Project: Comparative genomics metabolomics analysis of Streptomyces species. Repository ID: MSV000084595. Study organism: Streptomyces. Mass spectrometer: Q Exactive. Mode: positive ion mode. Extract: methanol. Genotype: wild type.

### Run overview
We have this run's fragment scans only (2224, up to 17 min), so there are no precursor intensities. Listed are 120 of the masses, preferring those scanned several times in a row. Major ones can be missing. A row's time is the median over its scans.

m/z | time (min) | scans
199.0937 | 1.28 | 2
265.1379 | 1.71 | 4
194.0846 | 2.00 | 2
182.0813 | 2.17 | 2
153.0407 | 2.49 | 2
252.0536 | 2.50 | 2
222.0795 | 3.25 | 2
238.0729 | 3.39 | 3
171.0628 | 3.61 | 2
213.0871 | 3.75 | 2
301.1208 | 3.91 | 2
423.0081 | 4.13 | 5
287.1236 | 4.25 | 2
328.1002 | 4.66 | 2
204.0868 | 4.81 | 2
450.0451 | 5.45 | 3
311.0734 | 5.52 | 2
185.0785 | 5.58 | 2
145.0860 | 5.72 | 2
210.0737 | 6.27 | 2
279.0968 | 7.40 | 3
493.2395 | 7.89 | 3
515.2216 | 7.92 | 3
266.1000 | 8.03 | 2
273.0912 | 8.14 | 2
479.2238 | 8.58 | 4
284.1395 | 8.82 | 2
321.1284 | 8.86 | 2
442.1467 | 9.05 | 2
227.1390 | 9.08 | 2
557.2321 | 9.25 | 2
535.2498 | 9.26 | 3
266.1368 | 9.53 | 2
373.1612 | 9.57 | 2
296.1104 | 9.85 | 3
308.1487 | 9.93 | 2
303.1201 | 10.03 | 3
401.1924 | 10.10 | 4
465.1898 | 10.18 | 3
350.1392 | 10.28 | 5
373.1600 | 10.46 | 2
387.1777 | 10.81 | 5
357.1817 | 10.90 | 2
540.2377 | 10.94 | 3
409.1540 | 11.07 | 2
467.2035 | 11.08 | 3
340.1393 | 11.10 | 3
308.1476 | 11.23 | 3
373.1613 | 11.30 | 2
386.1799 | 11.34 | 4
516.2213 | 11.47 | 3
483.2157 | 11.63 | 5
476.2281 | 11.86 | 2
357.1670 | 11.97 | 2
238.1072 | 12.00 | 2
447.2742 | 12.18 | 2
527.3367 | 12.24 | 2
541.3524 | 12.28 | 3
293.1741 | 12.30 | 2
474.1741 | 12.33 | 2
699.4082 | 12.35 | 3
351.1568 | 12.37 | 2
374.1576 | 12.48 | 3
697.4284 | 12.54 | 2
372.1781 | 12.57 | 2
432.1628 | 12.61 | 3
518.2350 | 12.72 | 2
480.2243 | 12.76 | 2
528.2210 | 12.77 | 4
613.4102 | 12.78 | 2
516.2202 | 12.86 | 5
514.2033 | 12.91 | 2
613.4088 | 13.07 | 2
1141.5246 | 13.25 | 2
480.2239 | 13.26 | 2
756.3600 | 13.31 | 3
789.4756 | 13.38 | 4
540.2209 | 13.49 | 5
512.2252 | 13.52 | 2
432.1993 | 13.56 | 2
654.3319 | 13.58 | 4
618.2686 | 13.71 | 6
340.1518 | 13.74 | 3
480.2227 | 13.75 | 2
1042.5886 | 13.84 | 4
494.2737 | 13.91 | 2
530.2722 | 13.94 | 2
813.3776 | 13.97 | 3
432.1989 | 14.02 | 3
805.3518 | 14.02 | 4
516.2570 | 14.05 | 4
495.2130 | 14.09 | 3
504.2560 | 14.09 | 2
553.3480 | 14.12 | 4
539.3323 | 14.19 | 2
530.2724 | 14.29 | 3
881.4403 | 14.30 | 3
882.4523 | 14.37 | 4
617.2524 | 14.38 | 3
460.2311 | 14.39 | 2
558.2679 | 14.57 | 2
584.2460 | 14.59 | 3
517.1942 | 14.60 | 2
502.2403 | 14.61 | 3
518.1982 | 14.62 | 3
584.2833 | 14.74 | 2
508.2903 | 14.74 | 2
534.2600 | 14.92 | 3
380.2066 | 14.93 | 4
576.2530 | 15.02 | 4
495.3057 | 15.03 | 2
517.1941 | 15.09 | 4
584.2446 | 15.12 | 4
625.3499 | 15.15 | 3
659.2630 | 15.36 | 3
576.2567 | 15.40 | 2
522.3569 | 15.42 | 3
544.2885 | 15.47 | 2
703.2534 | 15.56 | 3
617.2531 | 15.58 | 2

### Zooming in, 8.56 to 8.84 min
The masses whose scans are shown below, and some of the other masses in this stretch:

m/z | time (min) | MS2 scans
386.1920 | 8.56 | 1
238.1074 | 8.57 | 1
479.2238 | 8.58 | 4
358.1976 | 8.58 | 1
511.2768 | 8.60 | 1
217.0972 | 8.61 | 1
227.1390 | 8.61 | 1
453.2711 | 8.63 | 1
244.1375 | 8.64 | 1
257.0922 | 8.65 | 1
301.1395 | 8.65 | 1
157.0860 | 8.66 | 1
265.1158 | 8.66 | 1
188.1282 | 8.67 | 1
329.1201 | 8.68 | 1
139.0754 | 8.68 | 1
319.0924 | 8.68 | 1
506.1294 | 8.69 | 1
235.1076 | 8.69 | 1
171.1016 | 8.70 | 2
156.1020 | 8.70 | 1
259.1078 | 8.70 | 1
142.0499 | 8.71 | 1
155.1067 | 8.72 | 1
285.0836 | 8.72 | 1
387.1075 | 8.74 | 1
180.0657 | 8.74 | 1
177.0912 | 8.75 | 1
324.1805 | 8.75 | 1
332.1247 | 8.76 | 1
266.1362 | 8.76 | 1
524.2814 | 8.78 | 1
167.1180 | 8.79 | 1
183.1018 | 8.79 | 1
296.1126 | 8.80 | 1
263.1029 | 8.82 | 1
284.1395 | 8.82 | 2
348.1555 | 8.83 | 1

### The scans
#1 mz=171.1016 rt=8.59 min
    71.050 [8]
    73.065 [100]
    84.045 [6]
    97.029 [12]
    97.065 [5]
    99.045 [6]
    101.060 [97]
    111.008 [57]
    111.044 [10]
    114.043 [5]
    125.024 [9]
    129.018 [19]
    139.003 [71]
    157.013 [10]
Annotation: Ion formula C9H15O3+; adduct and structure open.
Peaks: m/z 71.050 C4H7O+ (loss of C5H8O2) | m/z 73.065 C4H9O+ (loss of C5H6O2) | m/z 97.029 C5H5O2+ (loss of C4H10O) | m/z 97.065 C6H9O+ (loss of C3H6O2) | m/z 99.045 C5H7O2+ (loss of C4H8O) | m/z 101.060 C5H9O2+ (loss of C4H6O) | m/z 111.044 C6H7O2+ (loss of C3H8O)

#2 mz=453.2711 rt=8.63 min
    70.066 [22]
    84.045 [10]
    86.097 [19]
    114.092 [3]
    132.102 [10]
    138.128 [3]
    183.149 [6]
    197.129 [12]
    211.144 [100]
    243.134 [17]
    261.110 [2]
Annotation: Best ion formula, uncertain: C22H37N4O6+.
Peaks: m/z 70.066 C4H8N+ | m/z 84.045 C4H6NO+ | m/z 86.097 C5H12N+ | m/z 132.102 C6H14NO2+ | m/z 183.149 C10H19N2O+ | m/z 197.129 C10H17N2O2+ | m/z 211.144 C11H19N2O2+ | m/z 243.134 C11H19N2O4+

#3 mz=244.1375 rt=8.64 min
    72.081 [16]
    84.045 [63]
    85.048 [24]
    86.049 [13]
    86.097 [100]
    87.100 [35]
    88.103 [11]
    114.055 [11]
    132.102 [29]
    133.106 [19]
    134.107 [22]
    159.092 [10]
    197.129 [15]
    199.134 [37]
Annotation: C11H19N2O4+; most likely C11H18N2O4 as [M+H]+. No structure assigned. What was isolated is the M+1 isotope of that ion.

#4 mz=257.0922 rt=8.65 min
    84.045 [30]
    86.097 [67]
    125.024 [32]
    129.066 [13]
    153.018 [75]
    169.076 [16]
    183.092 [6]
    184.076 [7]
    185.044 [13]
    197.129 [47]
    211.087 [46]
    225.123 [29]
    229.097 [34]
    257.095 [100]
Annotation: Mass differences fit CO to 229.097, CH2O2 to 211.087. Low-mass fragments fit 125.024 C6H5O3+, 86.097 C5H12N+, 84.045 C4H6NO+. Possible markers: 84.045 (glutamate or glutamine fragment).

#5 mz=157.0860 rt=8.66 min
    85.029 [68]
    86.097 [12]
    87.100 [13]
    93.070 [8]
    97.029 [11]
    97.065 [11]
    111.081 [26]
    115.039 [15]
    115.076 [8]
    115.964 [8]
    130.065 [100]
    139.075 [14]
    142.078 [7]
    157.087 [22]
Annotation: Mass differences fit H2O to 139.075, C3H6 to 115.039, CH2O2 to 111.081, C2H4O2 to 97.065. Low-mass fragments fit 115.076 C6H11O2+, 115.039 C5H7O3+, 111.081 C7H11O+, 97.065 C6H9O+, 97.029 C5H5O2+, 93.070 C7H9+, 85.029 C4H5O2+.

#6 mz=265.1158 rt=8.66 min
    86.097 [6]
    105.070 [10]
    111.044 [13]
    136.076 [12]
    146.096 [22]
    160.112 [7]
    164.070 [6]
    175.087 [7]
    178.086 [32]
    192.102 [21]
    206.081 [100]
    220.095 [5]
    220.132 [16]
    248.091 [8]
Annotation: Best ion formula, uncertain: C11H18N2NaO4+. Another ion of the same compound would help confirm this.
Peaks: m/z 86.097 C5H12N+ (loss of C6H6NNaO4) | m/z 105.070 C8H9+ (loss of C3H9N2NaO4) | m/z 111.044 C6H7O2+ (loss of C5H11N2NaO2) | m/z 136.076 C8H10NO+ (loss of C3H8NNaO3) | m/z 146.096 C10H12N+ | m/z 164.070 C9H10NO2+ | m/z 175.087 C10H11N2O+ | m/z 178.086 C10H12NO2+ | m/z 192.102 C11H14NO2+ | m/z 206.081 C11H12NO3+ | m/z 220.095 C10H15NNaO3+ (loss of CH3NO) | m/z 248.091 C11H15NNaO4+ (loss of NH3)

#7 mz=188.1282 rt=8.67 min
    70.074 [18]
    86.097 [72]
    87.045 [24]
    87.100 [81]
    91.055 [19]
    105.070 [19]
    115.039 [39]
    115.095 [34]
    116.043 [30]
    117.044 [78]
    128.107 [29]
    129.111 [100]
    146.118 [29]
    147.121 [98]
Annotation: C9H18NO3+; most likely C9H17NO3 as [M+H]+. No structure assigned. Some main peaks are unassigned, so the spectrum may be mixed.

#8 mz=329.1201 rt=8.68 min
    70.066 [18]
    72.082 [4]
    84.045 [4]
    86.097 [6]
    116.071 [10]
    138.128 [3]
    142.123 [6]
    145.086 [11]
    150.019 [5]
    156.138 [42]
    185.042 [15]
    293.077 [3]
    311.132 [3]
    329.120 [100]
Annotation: Low-mass fragments fit 145.086 C7H13O3+, 116.071 C5H10NO2+, 86.097 C5H12N+, 84.045 C4H6NO+, 70.066 C4H8N+. Possible markers: 70.066 (proline immonium). Ranked ion formulas (unconfirmed): C11H25N2O5S2+ 0.40.

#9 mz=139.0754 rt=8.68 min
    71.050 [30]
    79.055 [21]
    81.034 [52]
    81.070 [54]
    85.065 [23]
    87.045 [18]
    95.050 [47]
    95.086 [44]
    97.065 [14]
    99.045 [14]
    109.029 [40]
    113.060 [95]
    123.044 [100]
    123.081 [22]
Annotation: Ion formula C8H11O2+; adduct and structure open.
Peaks: m/z 71.050 C4H7O+ (loss of C4H4O) | m/z 79.055 C6H7+ (loss of C2H4O2) | m/z 81.034 C5H5O+ (loss of C3H6O) | m/z 81.070 C6H9+ (loss of C2H2O2) | m/z 85.065 C5H9O+ (loss of C3H2O) | m/z 87.045 C4H7O2+ (loss of C4H4) | m/z 95.050 C6H7O+ (loss of C2H4O) | m/z 95.086 C7H11+ (loss of CO2) | m/z 97.065 C6H9O+ (loss of C2H2O) | m/z 99.045 C5H7O2+ (loss of C3H4) | m/z 109.029 C6H5O2+ (loss of C2H6) | m/z 113.060 C6H9O2+ (loss of C2H2) | m/z 123.044 C7H7O2+ (loss of CH4)

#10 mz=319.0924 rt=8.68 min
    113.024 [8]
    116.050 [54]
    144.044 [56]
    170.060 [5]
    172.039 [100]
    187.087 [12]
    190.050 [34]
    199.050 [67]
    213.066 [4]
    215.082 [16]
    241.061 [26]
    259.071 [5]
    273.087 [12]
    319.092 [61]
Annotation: C15H15N2O6+; most likely C15H14N2O6 as [M+H]+. No structure assigned.
Peaks: m/z 113.024 C5H5O3+ | m/z 116.050 C8H6N+ | m/z 144.044 C9H6NO+ (loss of C6H9NO5) | m/z 170.060 C11H8NO+ (loss of C4H7NO5) | m/z 172.039 C10H6NO2+ (loss of C5H9NO4) | m/z 187.087 C11H11N2O+ (loss of C4H4O5) | m/z 190.050 C10H8NO3+ (loss of C5H7NO3) | m/z 199.050 C11H7N2O2+ (loss of C4H8O4) | m/z 213.066 C12H9N2O2+ (loss of C3H6O4) | m/z 215.082 C12H11N2O2+ (loss of C3H4O4) | m/z 241.061 C13H9N2O3+ (loss of C2H6O3) | m/z 259.071 C13H11N2O4+ (loss of C2H4O2) | m/z 273.087 C14H13N2O4+ (loss of CH2O2) | m/z 319.092 C15H15N2O6+ (precursor)
Ranked candidates for C15H14N2O6 [M+H]+: COC(=O)CC(NC(=O)c1cc(O)nc2ccccc12)C(=O)O 0.07 | O=C(O)CCC(NC(=O)c1cc(=O)[nH]c2ccccc12)C(=O)O (in silico) 0.03 | something else 0.90

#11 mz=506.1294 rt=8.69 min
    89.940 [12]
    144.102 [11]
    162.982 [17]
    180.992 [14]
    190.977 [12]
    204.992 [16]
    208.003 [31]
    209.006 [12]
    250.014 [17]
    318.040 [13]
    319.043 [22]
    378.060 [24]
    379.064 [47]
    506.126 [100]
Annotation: Low-mass fragments fit 144.102 C7H14NO2+.

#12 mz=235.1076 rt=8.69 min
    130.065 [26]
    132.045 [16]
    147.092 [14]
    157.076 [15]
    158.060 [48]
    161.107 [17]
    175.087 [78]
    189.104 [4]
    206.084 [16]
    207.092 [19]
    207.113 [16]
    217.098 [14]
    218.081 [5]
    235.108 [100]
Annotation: C12H15N2O3+; most likely C12H14N2O3 as [M+H]+. No structure assigned.
Peaks: m/z 130.065 C9H8N+ (loss of C3H7NO3) | m/z 132.045 C8H6NO+ (loss of C4H9NO2) | m/z 147.092 C9H11N2+ (loss of C3H4O3) | m/z 157.076 C10H9N2+ (loss of C2H6O3) | m/z 158.060 C10H8NO+ (loss of C2H7NO2) | m/z 161.107 C10H13N2+ (loss of C2H2O3) | m/z 175.087 C10H11N2O+ (loss of C2H4O2) | m/z 189.104 C11H13N2O+ (loss of CH2O2) | m/z 207.113 C11H15N2O2+ (loss of CO) | m/z 217.098 C12H13N2O2+ (loss of H2O) | m/z 218.081 C12H12NO3+ (loss of NH3) | m/z 235.108 C12H15N2O3+ (precursor)
Ranked candidates for C12H14N2O3 [M+H]+: COC(=O)C(N)CC1C(=O)Nc2ccccc21 (in silico) 0.15 | COC(=O)CC1c2ccccc2NC(=O)C1N 0.05 | COC(=O)C1CC2c3ccccc3NOC2N1 0.05 | COC(=O)C1CC2(O)c3ccccc3NC2N1 0.05 | something else 0.70

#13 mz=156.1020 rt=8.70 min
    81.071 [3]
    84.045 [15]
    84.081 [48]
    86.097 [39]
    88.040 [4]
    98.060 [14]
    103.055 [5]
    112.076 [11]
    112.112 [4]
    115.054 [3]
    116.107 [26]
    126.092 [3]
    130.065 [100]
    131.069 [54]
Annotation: Ion formula C8H14NO2+; adduct and structure open. Some main peaks are unassigned, so the spectrum may be mixed.

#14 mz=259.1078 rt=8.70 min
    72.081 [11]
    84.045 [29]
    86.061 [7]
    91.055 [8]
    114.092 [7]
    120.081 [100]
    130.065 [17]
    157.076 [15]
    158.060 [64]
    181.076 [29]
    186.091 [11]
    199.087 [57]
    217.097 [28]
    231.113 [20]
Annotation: Ion formula C14H15N2O3+; adduct and structure open.
Peaks: m/z 72.081 C4H10N+ (loss of C10H5NO3) | m/z 84.045 C4H6NO+ (loss of C10H9NO2) | m/z 86.061 C4H8NO+ (loss of C10H7NO2) | m/z 91.055 C7H7+ (loss of C7H8N2O3) | m/z 120.081 C8H10N+ (loss of C6H5NO3) | m/z 130.065 C9H8N+ (loss of C5H7NO3) | m/z 157.076 C10H9N2+ (loss of C4H6O3) | m/z 158.060 C10H8NO+ (loss of C4H7NO2) | m/z 181.076 C12H9N2+ (loss of C2H6O3) | m/z 186.091 C12H12NO+ (loss of C2H3NO2) | m/z 199.087 C12H11N2O+ (loss of C2H4O2) | m/z 217.097 C12H13N2O2+ (loss of C2H2O) | m/z 231.113 C13H15N2O2+ (loss of CO)

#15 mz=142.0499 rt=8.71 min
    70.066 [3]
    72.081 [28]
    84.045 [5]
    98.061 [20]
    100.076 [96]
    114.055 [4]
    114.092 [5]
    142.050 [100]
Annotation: Ion formula C6H8NO3+; adduct and structure open. A better scan would help confirm this. Some main peaks are unassigned, so the spectrum may be mixed.

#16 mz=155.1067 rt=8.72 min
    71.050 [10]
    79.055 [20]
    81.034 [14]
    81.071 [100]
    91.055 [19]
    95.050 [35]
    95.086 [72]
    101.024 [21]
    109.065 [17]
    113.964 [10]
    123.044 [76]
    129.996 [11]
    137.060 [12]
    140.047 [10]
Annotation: Ion formula C9H15O2+; adduct and structure open.
Peaks: m/z 71.050 C4H7O+ (loss of C5H8O) | m/z 79.055 C6H7+ (loss of C3H8O2) | m/z 81.034 C5H5O+ (loss of C4H10O) | m/z 81.071 C6H9+ (loss of C3H6O2) | m/z 91.055 C7H7+ | m/z 95.050 C6H7O+ (loss of C3H8O) | m/z 95.086 C7H11+ (loss of C2H4O2) | m/z 109.065 C7H9O+ (loss of C2H6O)

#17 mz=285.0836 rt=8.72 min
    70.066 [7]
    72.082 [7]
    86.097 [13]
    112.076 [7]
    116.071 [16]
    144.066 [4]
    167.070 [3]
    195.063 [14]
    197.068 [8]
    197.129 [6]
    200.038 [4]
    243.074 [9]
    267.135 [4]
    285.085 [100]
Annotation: Mass differences fit C2H2O to 243.074, C2H8NO4P to 144.066. Low-mass fragments fit 144.066 C6H10NO3+, 116.071 C5H10NO2+, 112.076 C6H10NO+, 86.097 C5H12N+. Possible markers: 86.097 (leucine or isoleucine immonium).

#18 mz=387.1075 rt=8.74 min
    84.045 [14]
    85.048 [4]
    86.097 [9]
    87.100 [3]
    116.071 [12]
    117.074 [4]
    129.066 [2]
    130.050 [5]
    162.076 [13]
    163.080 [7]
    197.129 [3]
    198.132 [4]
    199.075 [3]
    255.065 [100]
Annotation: Mass differences fit C5H8O4 to 255.065. Low-mass fragments fit 130.050 C5H8NO3+, 116.071 C5H10NO2+, 86.097 C5H12N+, 84.045 C4H6NO+.

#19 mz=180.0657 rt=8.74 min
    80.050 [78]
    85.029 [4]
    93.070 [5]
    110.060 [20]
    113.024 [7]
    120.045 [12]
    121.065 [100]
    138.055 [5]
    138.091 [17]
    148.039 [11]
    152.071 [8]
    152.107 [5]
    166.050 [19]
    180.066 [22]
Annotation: Ion formula C9H10NO3+; adduct and structure open.
Peaks: m/z 80.050 C5H6N+ (loss of C4H4O3) | m/z 85.029 C4H5O2+ (loss of C5H5NO) | m/z 93.070 C7H9+ (loss of C2HNO3) | m/z 110.060 C6H8NO+ (loss of C3H2O2) | m/z 113.024 C5H5O3+ (loss of C4H5N) | m/z 120.045 C7H6NO+ (loss of C2H4O2) | m/z 121.065 C8H9O+ (loss of CHNO2) | m/z 138.055 C7H8NO2+ (loss of C2H2O) | m/z 148.039 C8H6NO2+ (loss of CH4O) | m/z 152.071 C8H10NO2+ (loss of CO) | m/z 166.050 C8H8NO3+ (loss of CH2) | m/z 180.066 C9H10NO3+ (precursor)

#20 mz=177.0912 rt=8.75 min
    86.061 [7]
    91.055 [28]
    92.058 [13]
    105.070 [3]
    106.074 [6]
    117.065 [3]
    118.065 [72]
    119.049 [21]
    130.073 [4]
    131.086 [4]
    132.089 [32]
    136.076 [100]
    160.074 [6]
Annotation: C11H13O2+; most likely C11H12O2 as [M+H]+. No structure assigned. Some main peaks are unassigned, so the spectrum may be mixed.

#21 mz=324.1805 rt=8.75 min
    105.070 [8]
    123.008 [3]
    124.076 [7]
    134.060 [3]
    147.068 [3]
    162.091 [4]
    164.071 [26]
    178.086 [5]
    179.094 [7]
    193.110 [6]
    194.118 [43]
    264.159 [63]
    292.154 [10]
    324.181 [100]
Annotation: Ion formula C17H26NO5+; adduct and structure open.
Peaks: m/z 105.070 C8H9+ | m/z 124.076 C7H10NO+ | m/z 162.091 C10H12NO+ (loss of C7H14O4) | m/z 164.071 C9H10NO2+ (loss of C8H16O3) | m/z 178.086 C10H12NO2+ (loss of C7H14O3) | m/z 179.094 C10H13NO2+• | m/z 194.118 C11H16NO2+ (loss of C6H10O3) | m/z 264.159 C15H22NO3+ (loss of C2H4O2) | m/z 292.154 C16H22NO4+ (loss of CH4O) | m/z 324.181 C17H26NO5+ (precursor)

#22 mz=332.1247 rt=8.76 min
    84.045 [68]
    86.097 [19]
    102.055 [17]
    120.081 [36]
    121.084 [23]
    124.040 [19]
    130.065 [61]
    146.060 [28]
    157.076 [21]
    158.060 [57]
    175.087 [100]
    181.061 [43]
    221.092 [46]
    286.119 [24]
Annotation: C16H18N3O5+; most likely C16H17N3O5 as [M+H]+. No structure assigned.
Peaks: m/z 84.045 C4H6NO+ | m/z 86.097 C5H12N+ | m/z 102.055 C4H8NO2+ | m/z 120.081 C8H10N+ | m/z 124.040 C6H6NO2+ | m/z 130.065 C9H8N+ | m/z 146.060 C9H8NO+ (loss of C7H10N2O4) | m/z 157.076 C10H9N2+ (loss of C6H9NO5) | m/z 158.060 C10H8NO+ (loss of C6H10N2O4) | m/z 175.087 C10H11N2O+ (loss of C6H7NO4) | m/z 181.061 C8H9N2O3+ (loss of C8H9NO2) | m/z 221.092 C11H13N2O3+ (loss of C5H5NO2) | m/z 286.119 C15H16N3O3+ (loss of CH2O2)

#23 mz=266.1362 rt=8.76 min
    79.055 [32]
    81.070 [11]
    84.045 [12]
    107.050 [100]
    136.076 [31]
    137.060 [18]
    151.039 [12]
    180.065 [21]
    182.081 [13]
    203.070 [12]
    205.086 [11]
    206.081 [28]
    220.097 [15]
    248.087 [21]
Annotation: Low-mass fragments fit 84.045 C4H6NO+, 81.070 C6H9+, 79.055 C6H7+.

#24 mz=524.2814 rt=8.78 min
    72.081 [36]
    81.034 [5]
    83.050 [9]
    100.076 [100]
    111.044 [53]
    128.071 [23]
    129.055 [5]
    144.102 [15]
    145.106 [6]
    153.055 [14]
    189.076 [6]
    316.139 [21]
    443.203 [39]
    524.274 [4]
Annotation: Low-mass fragments fit 153.055 C8H9O3+, 144.102 C7H14NO2+, 128.071 C6H10NO2+, 111.044 C6H7O2+, 100.076 C5H10NO+, 83.050 C5H7O+, 72.081 C4H10N+.

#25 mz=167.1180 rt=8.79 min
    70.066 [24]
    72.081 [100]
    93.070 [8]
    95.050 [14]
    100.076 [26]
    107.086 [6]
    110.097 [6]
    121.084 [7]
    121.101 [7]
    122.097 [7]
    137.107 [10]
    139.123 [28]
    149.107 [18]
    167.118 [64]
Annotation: Ion formula C9H15N2O+; adduct and structure open.
Peaks: m/z 70.066 C4H8N+ (loss of C5H7NO) | m/z 72.081 C4H10N+ (loss of C5H5NO) | m/z 93.070 C7H9+ (loss of C2H6N2O) | m/z 95.050 C6H7O+ (loss of C3H8N2) | m/z 100.076 C5H10NO+ (loss of C4H5N) | m/z 107.086 C8H11+ (loss of CH4N2O) | m/z 110.097 C7H12N+ (loss of C2H3NO) | m/z 122.097 C8H12N+ (loss of CH3NO) | m/z 137.107 C8H13N2+ (loss of CH2O) | m/z 139.123 C8H15N2+ (loss of CO) | m/z 149.107 C9H13N2+ (loss of H2O) | m/z 167.118 C9H15N2O+ (precursor)

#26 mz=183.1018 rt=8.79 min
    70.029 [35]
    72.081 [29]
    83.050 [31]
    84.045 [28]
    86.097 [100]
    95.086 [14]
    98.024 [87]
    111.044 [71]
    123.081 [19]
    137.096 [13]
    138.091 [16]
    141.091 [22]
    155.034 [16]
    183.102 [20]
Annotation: Mass differences fit C2H2O to 141.091, CH2O2 to 137.096, C2H4O2 to 123.081. Low-mass fragments fit 141.091 C8H13O2+, 138.091 C8H12NO+, 137.096 C9H13O+, 123.081 C8H11O+, 111.044 C6H7O2+, 95.086 C7H11+, 83.050 C5H7O+, 72.081 C4H10N+.

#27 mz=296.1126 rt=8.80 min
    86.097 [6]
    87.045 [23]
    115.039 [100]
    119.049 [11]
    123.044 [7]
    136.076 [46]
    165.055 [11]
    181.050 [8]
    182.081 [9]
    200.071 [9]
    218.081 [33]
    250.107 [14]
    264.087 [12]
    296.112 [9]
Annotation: C14H18NO6+; most likely C14H17NO6 as [M+H]+. No structure assigned.
Peaks: m/z 86.097 C5H12N+ | m/z 87.045 C4H7O2+ | m/z 115.039 C5H7O3+ (loss of C9H11NO3) | m/z 119.049 C8H7O+ (loss of C6H11NO5) | m/z 123.044 C7H7O2+ (loss of C7H11NO4) | m/z 136.076 C8H10NO+ (loss of C6H8O5) | m/z 165.055 C9H9O3+ (loss of C5H9NO3) | m/z 181.050 C9H9O4+ (loss of C5H9NO2) | m/z 182.081 C9H12NO3+ (loss of C5H6O3) | m/z 200.071 C12H10NO2+ | m/z 218.081 C12H12NO3+ (loss of C2H6O3) | m/z 250.107 C13H16NO4+ (loss of CH2O2) | m/z 264.087 C13H14NO5+ (loss of CH4O) | m/z 296.112 C14H18NO6+ (precursor)

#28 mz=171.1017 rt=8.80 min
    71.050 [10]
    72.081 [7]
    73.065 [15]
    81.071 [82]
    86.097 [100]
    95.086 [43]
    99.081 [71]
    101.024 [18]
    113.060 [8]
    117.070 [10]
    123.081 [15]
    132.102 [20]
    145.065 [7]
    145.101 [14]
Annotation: Mass differences fit 3 H2O to 117.070. Low-mass fragments fit 123.081 C8H11O+, 113.060 C6H9O2+, 101.024 C4H5O3+, 99.081 C6H11O+, 95.086 C7H11+, 81.071 C6H9+, 73.065 C4H9O+, 71.050 C4H7O+.

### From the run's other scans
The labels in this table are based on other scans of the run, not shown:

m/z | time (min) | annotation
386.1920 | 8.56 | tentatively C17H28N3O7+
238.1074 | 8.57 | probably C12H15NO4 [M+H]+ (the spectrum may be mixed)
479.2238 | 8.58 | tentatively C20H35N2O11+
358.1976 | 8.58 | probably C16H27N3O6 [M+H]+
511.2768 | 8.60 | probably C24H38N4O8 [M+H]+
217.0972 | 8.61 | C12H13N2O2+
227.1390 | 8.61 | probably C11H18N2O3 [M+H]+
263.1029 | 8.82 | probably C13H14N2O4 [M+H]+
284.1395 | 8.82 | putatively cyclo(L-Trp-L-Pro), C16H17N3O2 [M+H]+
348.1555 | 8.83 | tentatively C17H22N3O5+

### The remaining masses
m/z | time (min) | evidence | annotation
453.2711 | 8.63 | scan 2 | tentatively C22H37N4O6+
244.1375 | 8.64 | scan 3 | perhaps an isotope peak of C11H19N2O4+
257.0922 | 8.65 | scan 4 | unknown
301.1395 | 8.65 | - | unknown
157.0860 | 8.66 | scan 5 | unknown
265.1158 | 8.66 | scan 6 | tentatively C11H18N2NaO4+
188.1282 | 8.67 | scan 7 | probably C9H17NO3 [M+H]+ (the spectrum may be mixed)
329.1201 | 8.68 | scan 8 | unknown
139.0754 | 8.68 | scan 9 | C8H11O2+
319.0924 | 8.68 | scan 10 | probably C15H14N2O6 [M+H]+
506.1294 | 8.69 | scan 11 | unknown
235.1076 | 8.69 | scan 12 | probably C12H14N2O3 [M+H]+
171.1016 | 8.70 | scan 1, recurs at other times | C9H15O3+ (perhaps background, or a peak's tail)
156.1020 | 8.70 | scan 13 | probably C8H14NO2+ (the spectrum may be mixed)
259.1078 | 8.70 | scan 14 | C14H15N2O3+
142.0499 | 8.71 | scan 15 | probably C6H8NO3+ (the spectrum may be mixed)
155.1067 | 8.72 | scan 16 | C9H15O2+
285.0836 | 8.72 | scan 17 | unknown
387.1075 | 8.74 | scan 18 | unknown
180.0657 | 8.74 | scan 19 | C9H10NO3+
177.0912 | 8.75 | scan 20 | probably C11H12O2 [M+H]+ (the spectrum may be mixed)
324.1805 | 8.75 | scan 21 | C17H26NO5+
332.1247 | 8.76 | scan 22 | probably C16H17N3O5 [M+H]+
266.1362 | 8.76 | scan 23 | unknown
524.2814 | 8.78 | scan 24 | unknown
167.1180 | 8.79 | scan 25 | C9H15N2O+
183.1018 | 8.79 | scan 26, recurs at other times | unknown (perhaps background, or a peak's tail)
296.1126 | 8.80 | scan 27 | probably C14H17NO6 [M+H]+